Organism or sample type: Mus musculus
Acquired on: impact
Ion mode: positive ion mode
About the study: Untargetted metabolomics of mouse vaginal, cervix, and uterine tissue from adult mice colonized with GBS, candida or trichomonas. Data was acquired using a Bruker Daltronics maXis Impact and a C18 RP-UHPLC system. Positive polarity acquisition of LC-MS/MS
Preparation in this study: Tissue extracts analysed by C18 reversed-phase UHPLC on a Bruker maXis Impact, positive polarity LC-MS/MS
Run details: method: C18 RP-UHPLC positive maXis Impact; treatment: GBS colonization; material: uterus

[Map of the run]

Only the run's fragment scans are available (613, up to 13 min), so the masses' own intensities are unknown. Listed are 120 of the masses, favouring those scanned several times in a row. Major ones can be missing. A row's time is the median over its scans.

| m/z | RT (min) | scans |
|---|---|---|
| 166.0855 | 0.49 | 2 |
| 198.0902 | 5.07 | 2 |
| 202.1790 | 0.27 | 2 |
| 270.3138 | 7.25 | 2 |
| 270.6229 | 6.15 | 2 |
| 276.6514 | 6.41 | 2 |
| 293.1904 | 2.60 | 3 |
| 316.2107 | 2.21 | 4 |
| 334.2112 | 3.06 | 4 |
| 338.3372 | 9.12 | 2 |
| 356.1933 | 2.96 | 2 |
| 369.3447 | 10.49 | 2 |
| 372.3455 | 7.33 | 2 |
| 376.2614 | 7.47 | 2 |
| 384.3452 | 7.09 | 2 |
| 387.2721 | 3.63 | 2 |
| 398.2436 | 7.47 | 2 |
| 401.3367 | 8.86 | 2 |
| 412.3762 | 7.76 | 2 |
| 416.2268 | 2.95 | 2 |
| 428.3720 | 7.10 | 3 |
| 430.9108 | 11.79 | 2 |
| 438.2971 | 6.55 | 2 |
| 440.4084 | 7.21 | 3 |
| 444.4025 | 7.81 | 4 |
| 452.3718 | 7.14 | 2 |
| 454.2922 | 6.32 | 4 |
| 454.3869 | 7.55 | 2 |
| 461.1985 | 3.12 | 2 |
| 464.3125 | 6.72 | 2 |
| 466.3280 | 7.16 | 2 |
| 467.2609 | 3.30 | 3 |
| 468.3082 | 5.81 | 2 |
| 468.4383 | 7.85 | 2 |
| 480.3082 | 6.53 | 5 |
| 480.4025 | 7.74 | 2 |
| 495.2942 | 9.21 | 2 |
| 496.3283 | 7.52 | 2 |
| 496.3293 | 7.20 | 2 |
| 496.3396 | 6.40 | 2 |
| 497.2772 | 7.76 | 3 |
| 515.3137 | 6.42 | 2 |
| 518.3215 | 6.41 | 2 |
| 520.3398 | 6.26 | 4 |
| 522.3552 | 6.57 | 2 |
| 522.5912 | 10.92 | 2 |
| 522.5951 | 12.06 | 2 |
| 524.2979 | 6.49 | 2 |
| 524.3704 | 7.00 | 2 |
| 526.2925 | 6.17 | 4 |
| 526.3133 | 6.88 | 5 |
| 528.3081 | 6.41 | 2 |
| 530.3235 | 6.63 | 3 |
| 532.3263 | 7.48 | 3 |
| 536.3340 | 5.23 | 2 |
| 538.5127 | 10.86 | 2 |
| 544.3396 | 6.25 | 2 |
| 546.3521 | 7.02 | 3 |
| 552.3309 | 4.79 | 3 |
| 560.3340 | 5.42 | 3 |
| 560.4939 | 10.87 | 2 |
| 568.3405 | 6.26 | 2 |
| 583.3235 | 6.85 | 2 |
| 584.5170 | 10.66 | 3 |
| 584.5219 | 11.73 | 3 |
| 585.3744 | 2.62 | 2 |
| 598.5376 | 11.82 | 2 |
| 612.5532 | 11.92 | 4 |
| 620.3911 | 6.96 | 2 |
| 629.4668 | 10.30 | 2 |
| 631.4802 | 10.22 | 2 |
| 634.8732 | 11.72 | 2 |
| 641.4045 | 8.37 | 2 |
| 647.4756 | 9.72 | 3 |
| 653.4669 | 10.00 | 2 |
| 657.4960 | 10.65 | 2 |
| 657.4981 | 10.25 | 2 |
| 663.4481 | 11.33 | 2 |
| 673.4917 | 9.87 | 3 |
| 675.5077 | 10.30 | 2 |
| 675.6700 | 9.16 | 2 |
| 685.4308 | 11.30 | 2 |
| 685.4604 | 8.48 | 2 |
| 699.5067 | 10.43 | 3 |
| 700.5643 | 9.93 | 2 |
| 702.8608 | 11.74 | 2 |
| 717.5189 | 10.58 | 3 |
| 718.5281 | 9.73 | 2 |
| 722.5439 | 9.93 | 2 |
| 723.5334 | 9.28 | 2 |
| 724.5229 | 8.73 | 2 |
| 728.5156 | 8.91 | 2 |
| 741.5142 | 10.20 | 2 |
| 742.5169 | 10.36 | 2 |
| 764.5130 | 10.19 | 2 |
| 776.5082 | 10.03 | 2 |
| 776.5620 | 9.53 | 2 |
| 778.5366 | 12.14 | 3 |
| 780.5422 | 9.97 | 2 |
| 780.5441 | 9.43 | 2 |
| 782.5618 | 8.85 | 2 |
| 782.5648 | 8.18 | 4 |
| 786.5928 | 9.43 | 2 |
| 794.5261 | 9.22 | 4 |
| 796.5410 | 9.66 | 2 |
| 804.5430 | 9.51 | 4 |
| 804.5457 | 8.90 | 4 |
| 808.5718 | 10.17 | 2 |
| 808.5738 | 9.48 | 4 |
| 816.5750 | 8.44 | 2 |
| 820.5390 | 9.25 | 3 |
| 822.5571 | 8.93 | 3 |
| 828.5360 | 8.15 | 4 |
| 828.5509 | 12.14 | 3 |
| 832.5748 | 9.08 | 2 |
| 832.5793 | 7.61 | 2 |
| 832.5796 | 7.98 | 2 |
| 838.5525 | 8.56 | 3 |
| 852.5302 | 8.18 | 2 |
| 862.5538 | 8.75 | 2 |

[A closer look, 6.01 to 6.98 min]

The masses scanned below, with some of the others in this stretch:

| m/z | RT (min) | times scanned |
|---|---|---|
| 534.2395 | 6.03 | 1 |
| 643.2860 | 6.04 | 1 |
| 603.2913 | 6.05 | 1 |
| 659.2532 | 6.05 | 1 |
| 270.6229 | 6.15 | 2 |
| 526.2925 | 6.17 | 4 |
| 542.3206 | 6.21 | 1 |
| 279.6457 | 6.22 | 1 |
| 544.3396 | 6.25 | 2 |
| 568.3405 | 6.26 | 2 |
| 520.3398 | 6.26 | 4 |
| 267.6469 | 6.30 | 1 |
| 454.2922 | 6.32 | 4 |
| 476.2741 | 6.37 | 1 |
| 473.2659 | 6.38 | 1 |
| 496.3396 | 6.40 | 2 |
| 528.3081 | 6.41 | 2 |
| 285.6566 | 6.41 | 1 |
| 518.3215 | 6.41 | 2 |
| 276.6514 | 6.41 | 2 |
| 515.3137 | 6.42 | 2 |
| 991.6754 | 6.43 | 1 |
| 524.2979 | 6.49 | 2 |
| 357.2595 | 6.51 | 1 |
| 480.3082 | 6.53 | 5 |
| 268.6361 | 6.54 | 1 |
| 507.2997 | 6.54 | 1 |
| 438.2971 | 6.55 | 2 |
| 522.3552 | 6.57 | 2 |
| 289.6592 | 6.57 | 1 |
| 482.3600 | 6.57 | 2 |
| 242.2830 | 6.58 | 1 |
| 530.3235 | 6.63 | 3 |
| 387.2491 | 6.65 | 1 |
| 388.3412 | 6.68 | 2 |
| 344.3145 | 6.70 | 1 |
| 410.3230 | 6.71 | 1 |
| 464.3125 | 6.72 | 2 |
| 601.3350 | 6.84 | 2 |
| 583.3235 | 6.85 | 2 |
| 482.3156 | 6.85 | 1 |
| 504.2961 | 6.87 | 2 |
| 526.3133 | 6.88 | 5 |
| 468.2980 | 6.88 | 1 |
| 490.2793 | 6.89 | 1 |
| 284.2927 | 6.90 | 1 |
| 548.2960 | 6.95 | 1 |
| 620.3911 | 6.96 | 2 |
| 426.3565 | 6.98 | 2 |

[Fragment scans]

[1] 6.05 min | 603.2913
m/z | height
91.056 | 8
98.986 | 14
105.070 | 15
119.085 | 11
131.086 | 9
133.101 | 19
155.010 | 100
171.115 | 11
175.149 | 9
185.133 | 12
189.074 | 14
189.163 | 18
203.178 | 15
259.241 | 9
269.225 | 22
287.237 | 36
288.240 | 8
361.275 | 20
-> Best ion formula, uncertain: C29H48O11P+. Confidence 0.73.
Peaks: m/z 105.070 C8H9+ | m/z 119.085 C9H11+ | m/z 131.086 C10H11+ | m/z 133.101 C10H13+ | m/z 155.010 C3H8O5P+ | m/z 175.149 C13H19+ | m/z 185.133 C14H17+ | m/z 189.163 C14H21+ | m/z 203.178 C15H23+ | m/z 259.241 C19H31+ | m/z 269.225 C20H29+ | m/z 287.237 C20H31O+ | m/z 361.275 C23H37O3+

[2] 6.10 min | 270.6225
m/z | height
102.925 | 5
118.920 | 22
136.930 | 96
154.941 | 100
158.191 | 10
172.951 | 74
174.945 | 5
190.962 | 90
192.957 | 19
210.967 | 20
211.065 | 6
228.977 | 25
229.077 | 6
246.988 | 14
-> Likely inorganic or metal-containing ion. Confidence 0.80.

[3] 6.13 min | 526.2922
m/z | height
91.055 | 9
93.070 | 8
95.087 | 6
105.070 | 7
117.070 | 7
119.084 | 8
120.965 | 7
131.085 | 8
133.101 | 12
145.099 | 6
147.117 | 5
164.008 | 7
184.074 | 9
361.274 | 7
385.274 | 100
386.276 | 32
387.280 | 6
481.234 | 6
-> The ion is C27H45NO7P+. Confidence 0.99. Class: Glycerophospholipids.
Peaks: m/z 91.055 C7H7+ | m/z 93.070 C7H9+ | m/z 105.070 C8H9+ | m/z 117.070 C9H9+ | m/z 119.084 C9H11+ | m/z 131.085 C10H11+ | m/z 133.101 C10H13+ | m/z 147.117 C11H15+ | m/z 361.274 C23H37O3+ | m/z 385.274 C25H37O3+ | m/z 481.234 C25H38O7P+

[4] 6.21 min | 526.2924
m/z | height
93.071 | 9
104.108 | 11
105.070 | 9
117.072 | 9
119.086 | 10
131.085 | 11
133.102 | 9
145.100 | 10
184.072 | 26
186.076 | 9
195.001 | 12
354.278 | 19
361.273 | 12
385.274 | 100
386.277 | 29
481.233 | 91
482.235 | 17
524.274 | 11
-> Best ion formula, uncertain: C27H45NO7P+. Confidence 0.84. Class: Glycerophospholipids.
Peaks: m/z 105.070 C8H9+ | m/z 119.086 C9H11+ | m/z 131.085 C10H11+ | m/z 133.102 C10H13+ | m/z 145.100 C11H13+ | m/z 186.076 C8H12NO4+ | m/z 361.273 C23H37O3+ | m/z 385.274 C25H37O3+ | m/z 481.233 C25H38O7P+

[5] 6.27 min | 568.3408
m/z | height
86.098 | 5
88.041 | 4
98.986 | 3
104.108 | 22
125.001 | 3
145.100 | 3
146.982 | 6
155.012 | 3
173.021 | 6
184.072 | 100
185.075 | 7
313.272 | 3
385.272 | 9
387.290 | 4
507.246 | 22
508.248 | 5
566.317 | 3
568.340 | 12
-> Probably LPC 22:6, C30H50NO7P, as [M+H]+. Confidence 0.82.
Peaks: m/z 104.108 C5H14NO+ | m/z 173.021 C3H10O6P+ | m/z 568.340 precursor

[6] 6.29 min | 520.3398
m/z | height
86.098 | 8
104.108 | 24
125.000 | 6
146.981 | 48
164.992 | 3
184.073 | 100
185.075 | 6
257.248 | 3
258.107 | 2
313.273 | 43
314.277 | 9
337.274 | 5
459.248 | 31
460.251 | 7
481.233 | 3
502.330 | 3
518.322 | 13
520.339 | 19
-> Tentatively the lipid LPC 18:2 (C26H50NO7P, [M+H]+). Confidence 0.54.
Peaks: m/z 104.108 C5H14NO+ | m/z 125.000 C2H6O4P+ | m/z 313.273 C19H37O3+ | m/z 337.274 C21H37O3+ | m/z 520.339 precursor

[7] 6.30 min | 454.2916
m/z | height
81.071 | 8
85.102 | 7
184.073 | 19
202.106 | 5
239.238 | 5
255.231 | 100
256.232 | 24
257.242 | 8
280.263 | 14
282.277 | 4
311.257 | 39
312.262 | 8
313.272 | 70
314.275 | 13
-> The ion is C21H45NO7P+. Confidence 0.98. Class: Glycerophospholipids. This scan alone may not settle the call.
Peaks: m/z 85.102 C6H13+ | m/z 202.106 C9H16NO4+ | m/z 239.238 C16H31O+ | m/z 255.231 C16H31O2+ | m/z 280.263 C18H34NO+ | m/z 311.257 C19H35O3+ | m/z 313.272 C19H37O3+

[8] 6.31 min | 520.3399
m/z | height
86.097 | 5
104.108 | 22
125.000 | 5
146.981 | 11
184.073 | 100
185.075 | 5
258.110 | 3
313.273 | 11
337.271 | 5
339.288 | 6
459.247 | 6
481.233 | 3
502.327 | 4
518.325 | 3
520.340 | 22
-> Tentatively the lipid LPC 18:2 (C26H50NO7P, [M+H]+). Confidence 0.54.
Peaks: m/z 86.097 C5H12N+ | m/z 104.108 C5H14NO+ | m/z 125.000 C2H6O4P+ | m/z 313.273 C19H37O3+ | m/z 337.271 C21H37O3+ | m/z 339.288 C21H39O3+ | m/z 520.340 precursor

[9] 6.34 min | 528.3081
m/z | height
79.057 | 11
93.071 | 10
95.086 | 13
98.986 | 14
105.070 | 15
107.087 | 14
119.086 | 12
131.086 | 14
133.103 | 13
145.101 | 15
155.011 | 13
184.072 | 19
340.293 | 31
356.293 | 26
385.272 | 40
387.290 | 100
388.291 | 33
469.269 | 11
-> The ion is C27H47NO7P+. Confidence 0.97. Class: Glycerophospholipids.
Peaks: m/z 93.071 C7H9+ | m/z 95.086 C7H11+ | m/z 105.070 C8H9+ | m/z 119.086 C9H11+ | m/z 131.086 C10H11+ | m/z 145.101 C11H13+ | m/z 155.011 C3H8O5P+ | m/z 356.293 C24H38NO+ | m/z 387.290 C25H39O3+ | m/z 469.269 C25H42O6P+

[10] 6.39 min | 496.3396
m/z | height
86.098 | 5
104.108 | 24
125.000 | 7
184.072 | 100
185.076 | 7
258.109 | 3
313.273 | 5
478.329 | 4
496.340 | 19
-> Level 3: LPC 16:0 | C24H50NO7P | [M+H]+. Branching and the place of the chain on the backbone are not determined.
Peaks: m/z 104.108 C5H14NO+ | m/z 125.000 C2H6O4P+ | m/z 313.273 C19H37O3+ | m/z 478.329 C24H49NO6P+ | m/z 496.340 precursor

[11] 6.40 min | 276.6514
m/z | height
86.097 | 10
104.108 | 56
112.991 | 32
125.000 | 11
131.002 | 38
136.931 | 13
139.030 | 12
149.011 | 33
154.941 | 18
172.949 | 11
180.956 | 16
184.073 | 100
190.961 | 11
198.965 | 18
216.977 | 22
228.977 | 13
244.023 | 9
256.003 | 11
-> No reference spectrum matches. Formula: undetermined.

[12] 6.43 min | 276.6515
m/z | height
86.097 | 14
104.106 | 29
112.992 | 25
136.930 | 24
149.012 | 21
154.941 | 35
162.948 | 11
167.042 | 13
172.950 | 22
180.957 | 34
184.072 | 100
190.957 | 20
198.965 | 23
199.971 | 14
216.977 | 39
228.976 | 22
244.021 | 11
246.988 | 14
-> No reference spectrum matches. Formula: undetermined.

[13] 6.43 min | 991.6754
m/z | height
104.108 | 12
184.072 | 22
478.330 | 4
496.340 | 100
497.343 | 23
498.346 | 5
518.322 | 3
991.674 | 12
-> Comes out with scan 10, and the two masses fit one molecule, C24H50NO7P, as [M+H]+ there and [2M+H]+ here. The ion is then C48H101N2O14P2+.
Peaks: m/z 104.108 C5H14NO+ | m/z 991.674 precursor

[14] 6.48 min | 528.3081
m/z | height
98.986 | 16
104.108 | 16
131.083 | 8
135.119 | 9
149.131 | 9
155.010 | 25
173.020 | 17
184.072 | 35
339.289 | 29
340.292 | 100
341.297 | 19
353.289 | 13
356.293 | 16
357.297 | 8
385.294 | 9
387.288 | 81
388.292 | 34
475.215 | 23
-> The ion is C27H47NO7P+. Confidence 1.00. Class: Glycerophospholipids.
Peaks: m/z 104.108 C5H14NO+ | m/z 149.131 C11H17+ | m/z 155.010 C3H8O5P+ | m/z 173.020 C3H10O6P+ | m/z 339.289 C21H39O3+ | m/z 356.293 C24H38NO+ | m/z 357.297 C21H41O4+ | m/z 387.288 C25H39O3+

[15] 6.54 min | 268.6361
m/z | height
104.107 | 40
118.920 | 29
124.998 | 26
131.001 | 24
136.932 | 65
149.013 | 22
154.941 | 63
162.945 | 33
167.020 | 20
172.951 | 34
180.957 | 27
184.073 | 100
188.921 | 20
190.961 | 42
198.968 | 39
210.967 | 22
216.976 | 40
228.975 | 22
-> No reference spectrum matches. Formula: undetermined.

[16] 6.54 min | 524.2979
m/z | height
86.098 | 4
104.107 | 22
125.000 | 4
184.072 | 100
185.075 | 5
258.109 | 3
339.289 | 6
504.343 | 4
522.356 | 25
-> C24H47NO9P+; most likely C24H46NO9P as [M+H]+. No structure assigned. Confidence 0.94. Class: Glycerophospholipids.
Peaks: m/z 104.107 C5H14NO+ | m/z 125.000 C2H6O4P+ | m/z 339.289 C21H39O3+

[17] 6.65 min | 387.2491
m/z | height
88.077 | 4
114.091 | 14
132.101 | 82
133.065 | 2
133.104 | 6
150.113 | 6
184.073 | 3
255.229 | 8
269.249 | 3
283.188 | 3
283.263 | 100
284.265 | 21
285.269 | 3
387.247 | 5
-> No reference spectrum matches. Candidate ion formulas, none certain: C19H35N2O6+ 0.24. By mass alone: 150.113 C6H16NO3+.

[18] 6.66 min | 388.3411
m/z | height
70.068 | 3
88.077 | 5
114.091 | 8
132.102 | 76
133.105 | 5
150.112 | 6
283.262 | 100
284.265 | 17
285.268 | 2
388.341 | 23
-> [M+H]+ of C22H45NO4; probably 2-[bis(2-hydroxyethyl)amino]ethyl hexadecanoate, CCCCCCCCCCCCCCCC(=O)OCCN(CCO)CCO or a near isomer. Confidence 0.71. Class: Fatty Acyls.
Peaks: m/z 114.091 C6H12NO+ | m/z 132.102 C6H14NO2+ | m/z 150.112 C6H16NO3+ | m/z 283.262 C18H35O2+ | m/z 388.341 precursor

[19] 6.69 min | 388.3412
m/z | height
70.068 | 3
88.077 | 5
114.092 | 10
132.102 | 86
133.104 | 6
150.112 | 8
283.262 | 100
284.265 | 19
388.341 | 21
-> [M+H]+ of C22H45NO4; probably 2-[bis(2-hydroxyethyl)amino]ethyl hexadecanoate, CCCCCCCCCCCCCCCC(=O)OCCN(CCO)CCO or a near isomer. Confidence 0.71. Class: Fatty Acyls.
Peaks: m/z 88.077 C4H10NO+ | m/z 114.092 C6H12NO+ | m/z 132.102 C6H14NO2+ | m/z 150.112 C6H16NO3+ | m/z 283.262 C18H35O2+ | m/z 388.341 precursor

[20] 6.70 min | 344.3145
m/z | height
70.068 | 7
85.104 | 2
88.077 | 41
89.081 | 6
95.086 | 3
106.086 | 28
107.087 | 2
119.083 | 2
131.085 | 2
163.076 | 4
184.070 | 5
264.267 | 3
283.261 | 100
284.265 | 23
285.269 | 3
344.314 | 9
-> Tentatively N,N-bis(2-hydroxyethyl)hexadecanamide, CCCCCCCCCCCCCCCC(=O)N(CCO)CCO or a related isomer (C20H41NO3, [M+H]+). Confidence 0.51. Class: Fatty Acyls.
Peaks: m/z 88.077 C4H10NO+ | m/z 106.086 C4H12NO2+ | m/z 283.261 C18H35O2+ | m/z 344.314 precursor
Structure candidates for C20H41NO3 [M+H]+, most likely first: N,N-bis(2-hydroxyethyl)hexadecanamide, CCCCCCCCCCCCCCCC(=O)N(CCO)CCO: 0.23 | 2-(2-hydroxyethylamino)ethyl hexadecanoate, CCCCCCCCCCCCCCCC(=O)OCCNCCO (in silico): 0.05 | something else: 0.72

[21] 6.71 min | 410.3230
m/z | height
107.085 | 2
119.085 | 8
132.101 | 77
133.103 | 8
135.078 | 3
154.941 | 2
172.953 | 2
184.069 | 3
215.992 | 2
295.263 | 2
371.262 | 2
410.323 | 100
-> Appears at about the same time as scan 18, and the two masses fit one molecule, C22H45NO4, as [M+H]+ there and [M+Na]+ here. The ion is then C22H45NNaO4+.
Peaks: m/z 119.085 C9H11+ | m/z 132.101 C6H14NO2+ | m/z 410.323 precursor
Structure candidates for C22H45NO4 [M+Na]+, most likely first: 2-[bis(2-hydroxyethyl)amino]ethyl hexadecanoate, CCCCCCCCCCCCCCCC(=O)OCCN(CCO)CCO: 0.29 | something else: 0.71

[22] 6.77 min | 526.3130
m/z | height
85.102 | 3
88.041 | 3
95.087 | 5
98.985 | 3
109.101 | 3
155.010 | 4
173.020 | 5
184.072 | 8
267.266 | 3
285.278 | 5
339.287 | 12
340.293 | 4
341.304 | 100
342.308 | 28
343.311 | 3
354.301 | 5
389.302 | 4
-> The ion is C24H49NO9P+. Confidence 1.00. Class: Glycerophospholipids.
Peaks: m/z 95.087 C7H11+ | m/z 173.020 C3H10O6P+ | m/z 285.278 C18H37O2+ | m/z 339.287 C21H39O3+ | m/z 341.304 C21H41O3+ | m/z 354.301 C21H40NO3+

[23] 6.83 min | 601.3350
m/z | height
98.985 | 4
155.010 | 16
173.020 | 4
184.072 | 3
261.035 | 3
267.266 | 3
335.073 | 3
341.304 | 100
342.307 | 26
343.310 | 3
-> Probably LPI 18:0, C27H53O12P, as [M+H]+. Confidence 0.78.
Peaks: m/z 155.010 C3H8O5P+ | m/z 173.020 C3H10O6P+ | m/z 341.304 C21H41O3+

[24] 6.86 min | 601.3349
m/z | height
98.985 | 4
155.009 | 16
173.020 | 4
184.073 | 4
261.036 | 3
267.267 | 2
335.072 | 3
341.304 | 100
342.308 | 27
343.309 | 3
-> Probably LPI 18:0, C27H53O12P, as [M+H]+. Confidence 0.78.
Peaks: m/z 98.985 H4O4P+ | m/z 155.009 C3H8O5P+ | m/z 173.020 C3H10O6P+ | m/z 341.304 C21H41O3+

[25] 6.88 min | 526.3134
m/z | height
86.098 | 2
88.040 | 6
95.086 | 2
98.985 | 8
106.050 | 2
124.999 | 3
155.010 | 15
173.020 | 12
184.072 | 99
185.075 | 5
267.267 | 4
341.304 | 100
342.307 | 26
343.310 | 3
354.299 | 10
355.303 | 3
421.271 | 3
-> Tentatively the lipid LPS 18:0 (C24H48NO9P, [M+H]+). Confidence 0.58.
Peaks: m/z 88.040 C3H6NO2+ | m/z 98.985 H4O4P+ | m/z 155.010 C3H8O5P+ | m/z 173.020 C3H10O6P+ | m/z 341.304 C21H41O3+ | m/z 354.299 C21H40NO3+

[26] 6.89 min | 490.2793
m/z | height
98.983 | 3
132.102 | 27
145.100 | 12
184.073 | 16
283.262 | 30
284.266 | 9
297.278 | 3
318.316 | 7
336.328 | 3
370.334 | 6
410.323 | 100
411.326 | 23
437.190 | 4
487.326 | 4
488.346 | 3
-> C22H45NNaO7S+; most likely C22H45NO7S as [M+Na]+. No structure assigned. Confidence 0.82.
Peaks: m/z 132.102 C6H14NO2+ | m/z 145.100 C11H13+ | m/z 283.262 C18H35O2+ | m/z 410.323 C22H45NNaO4+
Structure candidates for C22H45NO7S [M+Na]+, most likely first: CCCCCCCCCCCCCCCC(=O)OCCN(CCO)CCOS(=O)(=O)O (in silico): 0.20 | something else: 0.80

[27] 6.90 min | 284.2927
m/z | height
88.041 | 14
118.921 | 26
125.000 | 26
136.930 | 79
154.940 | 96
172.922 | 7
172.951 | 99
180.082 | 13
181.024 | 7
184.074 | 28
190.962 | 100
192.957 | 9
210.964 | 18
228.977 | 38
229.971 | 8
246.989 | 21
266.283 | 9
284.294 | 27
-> Best ion formula, uncertain: C18H38NO+. Some main peaks are unassigned, so the spectrum may be mixed.

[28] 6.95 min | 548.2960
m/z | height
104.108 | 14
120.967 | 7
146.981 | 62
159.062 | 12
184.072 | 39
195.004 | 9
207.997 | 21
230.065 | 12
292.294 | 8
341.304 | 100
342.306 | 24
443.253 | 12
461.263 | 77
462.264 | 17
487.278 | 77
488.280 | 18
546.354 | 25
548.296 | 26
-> Elutes with scan 25, and together they fit one molecule, C24H48NO9P, as [M+H]+ there and [M+Na]+ here. Tentatively the lipid LPS 18:0 (C24H48NO9P, [M+Na]+). Confidence 0.64.
Peaks: m/z 104.108 C5H14NO+ | m/z 146.981 C2H5NaO4P+ | m/z 159.062 C5H12NaO4+ | m/z 207.997 C3H8NNaO6P+ | m/z 341.304 C21H41O3+ | m/z 487.278 C23H45NaO7P+ | m/z 548.296 precursor

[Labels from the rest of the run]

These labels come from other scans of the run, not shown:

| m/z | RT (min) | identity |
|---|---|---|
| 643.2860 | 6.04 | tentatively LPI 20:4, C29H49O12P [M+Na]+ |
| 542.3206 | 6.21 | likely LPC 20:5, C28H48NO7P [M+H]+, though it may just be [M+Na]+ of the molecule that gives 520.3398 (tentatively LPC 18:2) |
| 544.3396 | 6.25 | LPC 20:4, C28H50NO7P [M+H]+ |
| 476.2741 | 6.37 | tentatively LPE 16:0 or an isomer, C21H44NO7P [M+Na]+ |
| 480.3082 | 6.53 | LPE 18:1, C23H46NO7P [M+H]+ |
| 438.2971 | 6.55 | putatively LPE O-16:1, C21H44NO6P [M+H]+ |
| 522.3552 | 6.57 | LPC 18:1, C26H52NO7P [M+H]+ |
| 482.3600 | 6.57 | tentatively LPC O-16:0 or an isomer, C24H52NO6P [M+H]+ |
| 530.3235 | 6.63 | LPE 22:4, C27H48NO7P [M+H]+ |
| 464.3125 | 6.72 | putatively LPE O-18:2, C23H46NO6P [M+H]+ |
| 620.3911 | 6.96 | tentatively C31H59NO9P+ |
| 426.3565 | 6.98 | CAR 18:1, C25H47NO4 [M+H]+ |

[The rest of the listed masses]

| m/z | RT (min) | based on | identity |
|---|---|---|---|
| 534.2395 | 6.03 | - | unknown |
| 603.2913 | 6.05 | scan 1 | tentatively C29H48O11P+ |
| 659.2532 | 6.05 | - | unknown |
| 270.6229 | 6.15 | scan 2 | probably an inorganic or metal-containing ion |
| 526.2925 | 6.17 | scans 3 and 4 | C27H45NO7P+ |
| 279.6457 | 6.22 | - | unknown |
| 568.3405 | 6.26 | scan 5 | likely LPC 22:6, C30H50NO7P [M+H]+ |
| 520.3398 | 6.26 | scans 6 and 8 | tentatively LPC 18:2, C26H50NO7P [M+H]+ |
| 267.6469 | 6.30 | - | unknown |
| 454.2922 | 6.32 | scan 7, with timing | probably [M+H]+ of the molecule that gives 476.2741 (tentatively LPE 16:0 or an isomer) |
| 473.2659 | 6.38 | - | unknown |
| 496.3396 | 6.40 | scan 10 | LPC 16:0, C24H50NO7P [M+H]+ |
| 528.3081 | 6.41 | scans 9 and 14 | C27H47NO7P+ |
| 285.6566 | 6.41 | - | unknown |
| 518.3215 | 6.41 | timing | probably [M+Na]+ of the molecule that gives 496.3396 (LPC 16:0) |
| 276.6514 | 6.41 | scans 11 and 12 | unknown |
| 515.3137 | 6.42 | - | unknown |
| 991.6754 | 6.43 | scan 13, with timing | probably [2M+H]+ of the molecule that gives 496.3396 (LPC 16:0) |
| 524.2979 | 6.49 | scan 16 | probably C24H46NO9P [M+H]+ |
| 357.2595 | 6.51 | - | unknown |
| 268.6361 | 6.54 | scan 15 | unknown |
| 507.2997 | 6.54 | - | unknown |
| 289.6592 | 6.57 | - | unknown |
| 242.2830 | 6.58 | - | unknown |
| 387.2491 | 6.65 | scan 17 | unknown |
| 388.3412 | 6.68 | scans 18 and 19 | likely 2-[bis(2-hydroxyethyl)amino]ethyl hexadecanoate or an isomer, C22H45NO4 [M+H]+, usually a lab contaminant |
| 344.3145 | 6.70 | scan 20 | tentatively N,N-bis(2-hydroxyethyl)hexadecanamide or an isomer, C20H41NO3 [M+H]+, usually a lab contaminant |
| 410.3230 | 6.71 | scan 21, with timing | probably [M+Na]+ of the molecule that gives 388.3412 (C22H45NO4), usually a lab contaminant |
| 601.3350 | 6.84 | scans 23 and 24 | likely LPI 18:0, C27H53O12P [M+H]+ |
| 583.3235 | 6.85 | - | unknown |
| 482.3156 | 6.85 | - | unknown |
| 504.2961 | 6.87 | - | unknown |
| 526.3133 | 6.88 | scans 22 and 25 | tentatively LPS 18:0, C24H48NO9P [M+H]+ |
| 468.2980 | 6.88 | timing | probably [M+H]+ of the molecule that gives 490.2793 (C22H45NO7S) |
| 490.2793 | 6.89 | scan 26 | probably C22H45NO7S [M+Na]+ |
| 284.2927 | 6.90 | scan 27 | tentatively C18H38NO+ (the spectrum may be mixed) |
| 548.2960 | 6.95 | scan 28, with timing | probably [M+Na]+ of the molecule that gives 526.3133 (tentatively LPS 18:0) |

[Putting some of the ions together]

- At 6.37 min, 2 masses probably come from one molecule, tentatively LPE 16:0 or an isomer (C21H44NO7P): 476.2741 [M+Na]+ and 454.2922 [M+H]+.
- At 6.40 min, 3 masses probably come from one molecule, LPC 16:0 (C24H50NO7P): 496.3396 [M+H]+, 518.3215 [M+Na]+ and 991.6754 [2M+H]+.
- At 6.68 min, 2 masses probably come from one molecule, likely 2-[bis(2-hydroxyethyl)amino]ethyl hexadecanoate or an isomer (C22H45NO4), usually a lab contaminant: 388.3412 [M+H]+ and 410.3230 [M+Na]+.
- At 6.88 min, 2 masses probably come from one molecule, tentatively LPS 18:0 (C24H48NO9P): 526.3133 [M+H]+ and 548.2960 [M+Na]+.
- At 6.89 min, 2 masses probably come from one molecule, C22H45NO7S: 490.2793 [M+Na]+ and 468.2980 [M+H]+.